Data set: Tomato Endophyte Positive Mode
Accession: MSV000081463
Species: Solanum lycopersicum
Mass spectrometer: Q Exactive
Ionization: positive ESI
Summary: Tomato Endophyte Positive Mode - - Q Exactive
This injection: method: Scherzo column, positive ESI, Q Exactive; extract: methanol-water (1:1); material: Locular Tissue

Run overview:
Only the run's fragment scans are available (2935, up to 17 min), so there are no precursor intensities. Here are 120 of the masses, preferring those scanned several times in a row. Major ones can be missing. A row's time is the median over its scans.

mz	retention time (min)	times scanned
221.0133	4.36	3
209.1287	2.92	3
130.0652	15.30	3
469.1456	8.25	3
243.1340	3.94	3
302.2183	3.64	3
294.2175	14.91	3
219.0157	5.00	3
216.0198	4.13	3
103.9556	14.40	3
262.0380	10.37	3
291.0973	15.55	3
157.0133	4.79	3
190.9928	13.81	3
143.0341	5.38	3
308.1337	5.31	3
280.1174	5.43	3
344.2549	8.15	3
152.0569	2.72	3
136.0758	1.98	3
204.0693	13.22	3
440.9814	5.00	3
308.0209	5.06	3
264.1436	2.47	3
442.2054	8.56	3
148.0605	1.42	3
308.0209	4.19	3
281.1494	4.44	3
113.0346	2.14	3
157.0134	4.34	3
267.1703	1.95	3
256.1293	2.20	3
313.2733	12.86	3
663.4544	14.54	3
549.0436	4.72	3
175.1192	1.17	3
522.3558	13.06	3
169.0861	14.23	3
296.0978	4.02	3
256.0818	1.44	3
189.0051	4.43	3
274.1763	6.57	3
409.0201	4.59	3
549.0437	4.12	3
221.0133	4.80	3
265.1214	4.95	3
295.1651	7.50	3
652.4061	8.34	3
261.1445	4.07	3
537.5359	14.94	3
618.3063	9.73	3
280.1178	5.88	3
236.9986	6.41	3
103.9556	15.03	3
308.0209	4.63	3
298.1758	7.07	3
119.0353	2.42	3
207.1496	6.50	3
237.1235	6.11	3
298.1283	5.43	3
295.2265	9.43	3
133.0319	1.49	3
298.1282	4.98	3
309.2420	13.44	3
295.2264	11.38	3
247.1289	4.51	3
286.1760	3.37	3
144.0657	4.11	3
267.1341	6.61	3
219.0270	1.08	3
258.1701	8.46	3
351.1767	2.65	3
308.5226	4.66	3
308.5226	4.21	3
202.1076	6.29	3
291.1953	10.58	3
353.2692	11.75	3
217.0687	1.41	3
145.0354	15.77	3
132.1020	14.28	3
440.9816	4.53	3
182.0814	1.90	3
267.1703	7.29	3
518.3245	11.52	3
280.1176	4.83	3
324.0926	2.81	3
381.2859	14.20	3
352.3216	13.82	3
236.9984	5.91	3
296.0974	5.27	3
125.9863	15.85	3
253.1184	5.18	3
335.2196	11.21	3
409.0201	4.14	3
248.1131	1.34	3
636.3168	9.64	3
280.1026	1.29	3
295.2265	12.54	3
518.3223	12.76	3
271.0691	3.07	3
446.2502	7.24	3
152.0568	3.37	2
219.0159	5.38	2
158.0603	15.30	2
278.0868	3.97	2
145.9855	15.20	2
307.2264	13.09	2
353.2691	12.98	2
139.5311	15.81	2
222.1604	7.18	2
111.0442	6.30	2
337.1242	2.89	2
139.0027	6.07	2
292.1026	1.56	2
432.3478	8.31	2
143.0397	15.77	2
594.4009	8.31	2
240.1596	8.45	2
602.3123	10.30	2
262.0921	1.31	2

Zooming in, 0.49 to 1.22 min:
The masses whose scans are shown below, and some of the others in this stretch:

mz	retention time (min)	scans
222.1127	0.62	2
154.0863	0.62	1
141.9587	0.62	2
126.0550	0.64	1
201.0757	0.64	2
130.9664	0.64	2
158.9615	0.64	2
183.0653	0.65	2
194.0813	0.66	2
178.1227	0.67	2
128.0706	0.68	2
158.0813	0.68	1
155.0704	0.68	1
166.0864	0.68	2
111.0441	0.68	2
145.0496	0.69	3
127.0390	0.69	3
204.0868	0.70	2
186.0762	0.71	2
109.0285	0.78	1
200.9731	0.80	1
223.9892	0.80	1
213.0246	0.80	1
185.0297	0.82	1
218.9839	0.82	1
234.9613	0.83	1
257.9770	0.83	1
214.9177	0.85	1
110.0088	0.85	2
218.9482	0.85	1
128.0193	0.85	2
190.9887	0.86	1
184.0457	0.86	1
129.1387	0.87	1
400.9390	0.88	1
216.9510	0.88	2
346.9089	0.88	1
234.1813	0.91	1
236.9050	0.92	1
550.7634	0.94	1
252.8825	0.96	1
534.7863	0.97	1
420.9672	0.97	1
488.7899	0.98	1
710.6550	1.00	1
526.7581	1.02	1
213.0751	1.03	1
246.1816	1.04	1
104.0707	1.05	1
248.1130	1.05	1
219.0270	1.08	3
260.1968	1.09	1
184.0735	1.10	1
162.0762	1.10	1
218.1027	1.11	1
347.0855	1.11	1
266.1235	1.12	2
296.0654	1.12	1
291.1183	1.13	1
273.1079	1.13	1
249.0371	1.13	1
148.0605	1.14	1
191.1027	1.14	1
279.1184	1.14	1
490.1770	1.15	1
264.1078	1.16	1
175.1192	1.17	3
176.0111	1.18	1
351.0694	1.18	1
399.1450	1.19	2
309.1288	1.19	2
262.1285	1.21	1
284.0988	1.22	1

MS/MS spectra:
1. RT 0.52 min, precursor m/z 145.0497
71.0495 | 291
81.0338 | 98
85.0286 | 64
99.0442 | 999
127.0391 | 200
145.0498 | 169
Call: Ion formula C6H9O4+; adduct and structure open.

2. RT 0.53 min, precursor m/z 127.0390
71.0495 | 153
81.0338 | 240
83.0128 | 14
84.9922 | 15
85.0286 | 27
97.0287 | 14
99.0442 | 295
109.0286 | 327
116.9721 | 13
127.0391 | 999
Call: Ion formula C6H7O3+; adduct and structure open.

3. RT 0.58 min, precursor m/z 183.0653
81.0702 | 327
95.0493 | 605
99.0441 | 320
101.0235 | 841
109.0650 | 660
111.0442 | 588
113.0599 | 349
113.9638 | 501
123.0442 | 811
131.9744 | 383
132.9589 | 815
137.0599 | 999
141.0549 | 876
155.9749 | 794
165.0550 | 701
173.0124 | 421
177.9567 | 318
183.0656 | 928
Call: Ion formula C9H11O4+; adduct and structure open.

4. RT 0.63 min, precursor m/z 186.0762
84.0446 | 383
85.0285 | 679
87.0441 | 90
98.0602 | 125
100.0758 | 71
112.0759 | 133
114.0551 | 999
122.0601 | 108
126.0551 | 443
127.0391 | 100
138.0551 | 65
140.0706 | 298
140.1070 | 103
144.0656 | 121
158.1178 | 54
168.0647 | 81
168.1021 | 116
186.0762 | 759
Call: Ion formula C8H12NO4+; adduct and structure open.

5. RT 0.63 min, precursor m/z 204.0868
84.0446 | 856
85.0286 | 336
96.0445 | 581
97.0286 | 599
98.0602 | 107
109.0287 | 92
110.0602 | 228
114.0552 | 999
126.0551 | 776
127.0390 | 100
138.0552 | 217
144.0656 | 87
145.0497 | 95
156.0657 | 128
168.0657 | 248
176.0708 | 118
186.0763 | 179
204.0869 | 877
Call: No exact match. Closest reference: Glucosamine, NC1C(O)OC(CO)C(O)C1O ([M+H-H2O]+ 162.0761), shifted by +42.0106 (+C2H2O). (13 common, 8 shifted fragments) Ion formula C8H14NO5+. The scaffold is a hypothesis.

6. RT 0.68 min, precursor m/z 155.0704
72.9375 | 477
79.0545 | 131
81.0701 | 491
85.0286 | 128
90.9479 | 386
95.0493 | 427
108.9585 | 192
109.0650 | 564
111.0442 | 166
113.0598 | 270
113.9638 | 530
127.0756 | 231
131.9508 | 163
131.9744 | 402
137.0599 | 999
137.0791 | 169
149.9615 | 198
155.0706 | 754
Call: C8H11O3+; most likely C8H10O3 as [M+H]+. No structure assigned.

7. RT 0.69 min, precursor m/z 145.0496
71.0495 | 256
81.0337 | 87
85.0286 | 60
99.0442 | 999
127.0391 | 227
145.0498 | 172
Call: Ion formula C6H9O4+; adduct and structure open.

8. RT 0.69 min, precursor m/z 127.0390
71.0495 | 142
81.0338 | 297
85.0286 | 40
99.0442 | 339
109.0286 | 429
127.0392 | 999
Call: Ion formula C6H7O3+; adduct and structure open.

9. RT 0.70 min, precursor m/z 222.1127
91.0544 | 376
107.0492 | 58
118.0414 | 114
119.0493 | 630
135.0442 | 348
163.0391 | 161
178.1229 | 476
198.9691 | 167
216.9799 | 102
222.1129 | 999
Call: Ion formula C12H16NO3+; adduct and structure open.

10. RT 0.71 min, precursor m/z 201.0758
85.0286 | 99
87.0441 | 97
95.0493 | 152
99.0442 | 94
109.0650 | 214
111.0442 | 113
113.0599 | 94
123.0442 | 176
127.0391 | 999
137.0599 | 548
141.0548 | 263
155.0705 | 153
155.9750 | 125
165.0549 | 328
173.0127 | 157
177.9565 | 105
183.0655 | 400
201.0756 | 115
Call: Ion formula C9H13O5+; adduct and structure open.

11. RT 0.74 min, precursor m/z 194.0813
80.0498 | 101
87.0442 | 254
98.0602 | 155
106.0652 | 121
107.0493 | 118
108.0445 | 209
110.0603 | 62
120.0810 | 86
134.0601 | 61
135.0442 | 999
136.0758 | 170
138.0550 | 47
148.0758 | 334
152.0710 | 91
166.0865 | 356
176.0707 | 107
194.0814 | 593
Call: Ion formula C10H12NO3+; adduct and structure open.

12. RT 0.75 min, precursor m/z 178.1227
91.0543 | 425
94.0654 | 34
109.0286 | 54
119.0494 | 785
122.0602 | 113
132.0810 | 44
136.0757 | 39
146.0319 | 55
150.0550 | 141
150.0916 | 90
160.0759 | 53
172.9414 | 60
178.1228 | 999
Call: Ion formula C11H16NO+; adduct and structure open.

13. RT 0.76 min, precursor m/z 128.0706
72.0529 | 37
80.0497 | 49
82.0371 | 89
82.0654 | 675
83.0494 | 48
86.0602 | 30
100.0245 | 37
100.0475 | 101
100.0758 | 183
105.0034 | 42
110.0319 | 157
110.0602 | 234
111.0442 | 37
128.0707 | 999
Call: Ion formula C6H10NO2+; adduct and structure open.

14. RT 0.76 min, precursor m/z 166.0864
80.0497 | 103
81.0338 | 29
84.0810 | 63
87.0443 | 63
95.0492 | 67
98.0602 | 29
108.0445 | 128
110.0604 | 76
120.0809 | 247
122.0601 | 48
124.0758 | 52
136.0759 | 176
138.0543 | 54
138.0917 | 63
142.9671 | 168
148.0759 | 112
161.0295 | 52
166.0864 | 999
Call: Ion formula C9H12NO2+; adduct and structure open.

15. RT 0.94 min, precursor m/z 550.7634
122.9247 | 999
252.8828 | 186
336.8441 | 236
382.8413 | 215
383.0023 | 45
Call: Reads as inorganic or metal-containing ion.

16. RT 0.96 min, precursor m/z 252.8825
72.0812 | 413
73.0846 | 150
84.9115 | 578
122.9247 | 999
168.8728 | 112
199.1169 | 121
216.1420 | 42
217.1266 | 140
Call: Reads as inorganic or metal-containing ion.

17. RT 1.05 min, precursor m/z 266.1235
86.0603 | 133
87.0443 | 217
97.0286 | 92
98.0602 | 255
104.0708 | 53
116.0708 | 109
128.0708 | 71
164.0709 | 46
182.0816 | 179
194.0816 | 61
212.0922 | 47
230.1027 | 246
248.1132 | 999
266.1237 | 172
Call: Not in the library, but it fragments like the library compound (O=CC(NCC(O)C(O)CO)C(O)C(O)C(O)CO) offset by -18.0106 = -H2O. 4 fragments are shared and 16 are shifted. Ion formula C10H20NO7+. The formula is firmer than the structure.

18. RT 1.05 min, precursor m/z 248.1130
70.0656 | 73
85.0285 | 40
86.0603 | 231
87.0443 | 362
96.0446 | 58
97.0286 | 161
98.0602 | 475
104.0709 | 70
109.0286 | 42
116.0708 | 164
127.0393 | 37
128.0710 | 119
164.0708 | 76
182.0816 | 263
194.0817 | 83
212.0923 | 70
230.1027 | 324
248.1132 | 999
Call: Ion formula C10H18NO6+; adduct and structure open. Likely class: Carboxylic acids and derivatives.

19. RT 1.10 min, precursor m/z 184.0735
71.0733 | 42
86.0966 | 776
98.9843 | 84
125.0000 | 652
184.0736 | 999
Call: [M]+ of Phosphocholine (C5H15NO4P); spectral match. P(=O)(O)(O)OCC[N+](C)(C)C Isomers are not excluded. Class: Organic nitrogen compounds > Organonitrogen compounds.

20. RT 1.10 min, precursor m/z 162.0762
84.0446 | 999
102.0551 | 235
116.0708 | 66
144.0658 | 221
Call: C6H12NO4+; most likely C6H11NO4 as [M+H]+. No structure assigned. Likely class: Carboxylic acids and derivatives.
Structure candidates for C6H11NO4 [M+H]+, most likely first:
methyl glutamate, COC(=O)C(N)CCC(=O)O: 51%
other: 49%

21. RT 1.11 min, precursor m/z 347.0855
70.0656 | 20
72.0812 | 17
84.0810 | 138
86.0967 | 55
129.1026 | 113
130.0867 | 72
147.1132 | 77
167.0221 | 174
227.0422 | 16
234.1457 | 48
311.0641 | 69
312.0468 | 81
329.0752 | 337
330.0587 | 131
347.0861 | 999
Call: C11H20KN2O8+; most likely C11H20N2O8 as [M+K]+. No structure assigned. Likely class: Carboxylic acids and derivatives. Another ion of the same compound would help confirm this.

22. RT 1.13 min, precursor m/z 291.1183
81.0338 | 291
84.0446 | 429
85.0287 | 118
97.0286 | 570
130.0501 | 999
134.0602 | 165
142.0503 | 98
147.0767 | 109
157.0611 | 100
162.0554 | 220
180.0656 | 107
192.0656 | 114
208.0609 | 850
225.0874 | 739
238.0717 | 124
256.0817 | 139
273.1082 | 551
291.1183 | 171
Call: Ion formula C11H19N2O7+; adduct and structure open. Likely class: Carboxylic acids and derivatives.

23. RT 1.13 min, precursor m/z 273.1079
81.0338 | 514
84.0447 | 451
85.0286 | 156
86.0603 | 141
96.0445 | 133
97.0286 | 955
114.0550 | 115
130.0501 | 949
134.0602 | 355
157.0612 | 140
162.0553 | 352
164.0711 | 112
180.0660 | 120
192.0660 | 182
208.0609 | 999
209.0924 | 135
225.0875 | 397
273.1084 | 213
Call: Ion formula C11H17N2O6+; adduct and structure open. Likely class: Carboxylic acids and derivatives.

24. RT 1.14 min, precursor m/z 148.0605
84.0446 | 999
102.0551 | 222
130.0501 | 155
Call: glutamic acid, NC(CCC(=O)O)C(=O)O; C5H9NO4, [M+H]+. No standard was run. Likely class: Carboxylic acids and derivatives.
Structure candidates for C5H9NO4 [M+H]+, most likely first:
glutamic acid, NC(CCC(=O)O)C(=O)O: 94%
other: 6%

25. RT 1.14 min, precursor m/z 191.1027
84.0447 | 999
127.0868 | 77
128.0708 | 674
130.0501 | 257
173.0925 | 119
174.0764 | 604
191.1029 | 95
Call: Level 3: related to the [M+H]+ ion of Glutamine, N-ethyl-, CCNC(CCC(N)=O)C(=O)O, with +O (+15.9949 Da). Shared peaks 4, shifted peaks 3. That gives C7H14N2O4 ([M+H]+). Treat the relationship as a lead only.

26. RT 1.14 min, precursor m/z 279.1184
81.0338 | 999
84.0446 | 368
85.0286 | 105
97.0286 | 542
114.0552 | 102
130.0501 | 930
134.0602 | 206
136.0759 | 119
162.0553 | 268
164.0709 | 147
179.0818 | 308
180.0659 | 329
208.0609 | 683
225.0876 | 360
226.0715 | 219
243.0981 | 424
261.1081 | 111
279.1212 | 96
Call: C10H19N2O7+; most likely C10H18N2O7 as [M+H]+. No structure assigned.

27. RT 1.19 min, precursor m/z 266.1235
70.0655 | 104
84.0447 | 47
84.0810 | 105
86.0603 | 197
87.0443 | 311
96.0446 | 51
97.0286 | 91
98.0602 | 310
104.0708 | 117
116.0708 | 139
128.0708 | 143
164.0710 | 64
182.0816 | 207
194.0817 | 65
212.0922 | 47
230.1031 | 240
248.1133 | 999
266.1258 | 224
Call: Ion formula C10H20NO7+; adduct and structure open. Likely class: Carboxylic acids and derivatives.

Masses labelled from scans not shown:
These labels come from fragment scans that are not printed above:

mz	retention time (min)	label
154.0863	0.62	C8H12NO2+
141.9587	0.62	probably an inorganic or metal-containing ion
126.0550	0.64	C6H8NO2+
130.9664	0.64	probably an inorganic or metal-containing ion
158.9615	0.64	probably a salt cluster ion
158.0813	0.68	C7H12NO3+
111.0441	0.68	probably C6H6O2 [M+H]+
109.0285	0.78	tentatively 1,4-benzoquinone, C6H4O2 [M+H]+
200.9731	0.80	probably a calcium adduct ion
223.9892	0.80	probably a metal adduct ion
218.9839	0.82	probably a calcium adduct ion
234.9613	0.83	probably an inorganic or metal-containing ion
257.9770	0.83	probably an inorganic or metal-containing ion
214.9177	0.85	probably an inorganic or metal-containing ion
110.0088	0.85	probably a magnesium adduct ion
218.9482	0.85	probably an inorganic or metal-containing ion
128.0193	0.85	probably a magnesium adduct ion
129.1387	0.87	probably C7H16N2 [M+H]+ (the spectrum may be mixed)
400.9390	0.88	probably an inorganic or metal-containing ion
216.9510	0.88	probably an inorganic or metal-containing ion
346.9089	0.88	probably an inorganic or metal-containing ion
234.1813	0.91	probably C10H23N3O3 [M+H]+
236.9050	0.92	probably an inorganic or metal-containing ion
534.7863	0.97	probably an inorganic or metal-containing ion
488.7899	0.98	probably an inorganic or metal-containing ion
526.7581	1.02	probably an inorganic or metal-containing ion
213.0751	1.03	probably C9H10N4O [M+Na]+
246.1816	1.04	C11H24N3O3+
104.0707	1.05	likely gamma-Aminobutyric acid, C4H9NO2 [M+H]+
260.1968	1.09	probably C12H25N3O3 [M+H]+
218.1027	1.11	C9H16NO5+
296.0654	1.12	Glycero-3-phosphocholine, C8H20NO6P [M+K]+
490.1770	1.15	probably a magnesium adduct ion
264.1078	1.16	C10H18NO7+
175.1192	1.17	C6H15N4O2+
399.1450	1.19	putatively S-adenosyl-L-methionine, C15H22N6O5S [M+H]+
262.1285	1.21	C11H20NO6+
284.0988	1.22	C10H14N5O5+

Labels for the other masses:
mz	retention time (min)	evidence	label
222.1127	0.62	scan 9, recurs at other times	C12H16NO3+ (perhaps background, or a peak's tail)
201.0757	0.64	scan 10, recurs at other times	C9H13O5+ (perhaps background, or a peak's tail)
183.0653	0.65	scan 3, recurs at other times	C9H11O4+ (perhaps background, or a peak's tail)
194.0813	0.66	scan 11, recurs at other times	C10H12NO3+ (perhaps background, or a peak's tail)
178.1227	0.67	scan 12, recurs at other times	C11H16NO+ (perhaps background, or a peak's tail)
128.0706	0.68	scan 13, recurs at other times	C6H10NO2+ (perhaps background, or a peak's tail)
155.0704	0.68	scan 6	probably C8H10O3 [M+H]+
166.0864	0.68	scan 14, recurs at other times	C9H12NO2+ (perhaps background, or a peak's tail)
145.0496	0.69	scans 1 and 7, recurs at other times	C6H9O4+ (perhaps background, or a peak's tail)
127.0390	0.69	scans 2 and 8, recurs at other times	C6H7O3+ (perhaps background, or a peak's tail)
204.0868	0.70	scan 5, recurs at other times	C8H14NO5+ (perhaps background, or a peak's tail)
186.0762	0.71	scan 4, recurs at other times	C8H12NO4+ (perhaps background, or a peak's tail)
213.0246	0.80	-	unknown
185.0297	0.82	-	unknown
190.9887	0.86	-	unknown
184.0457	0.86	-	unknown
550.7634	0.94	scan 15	probably an inorganic or metal-containing ion
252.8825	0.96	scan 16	probably an inorganic or metal-containing ion
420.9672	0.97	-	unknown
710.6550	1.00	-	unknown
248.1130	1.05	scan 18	C10H18NO6+
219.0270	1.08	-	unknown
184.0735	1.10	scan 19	putatively Phosphocholine, C5H15NO4P [M]+
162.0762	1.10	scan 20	probably C6H11NO4 [M+H]+
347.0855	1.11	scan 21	probably C11H20N2O8 [M+K]+
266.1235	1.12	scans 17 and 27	C10H20NO7+
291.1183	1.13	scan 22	C11H19N2O7+
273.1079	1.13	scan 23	C11H17N2O6+
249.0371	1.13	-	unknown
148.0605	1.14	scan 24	glutamic acid, C5H9NO4 [M+H]+
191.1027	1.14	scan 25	probably C7H14N2O4 [M+H]+
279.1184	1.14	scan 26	probably C10H18N2O7 [M+H]+
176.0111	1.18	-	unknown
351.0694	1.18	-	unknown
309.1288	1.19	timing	probably [M+H]+ of the molecule that gives 347.0855 (C11H20N2O8)

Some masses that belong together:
- At 1.11 min, 2 masses probably come from one molecule, C11H20N2O8: 347.0855 [M+K]+ and 309.1288 [M+H]+.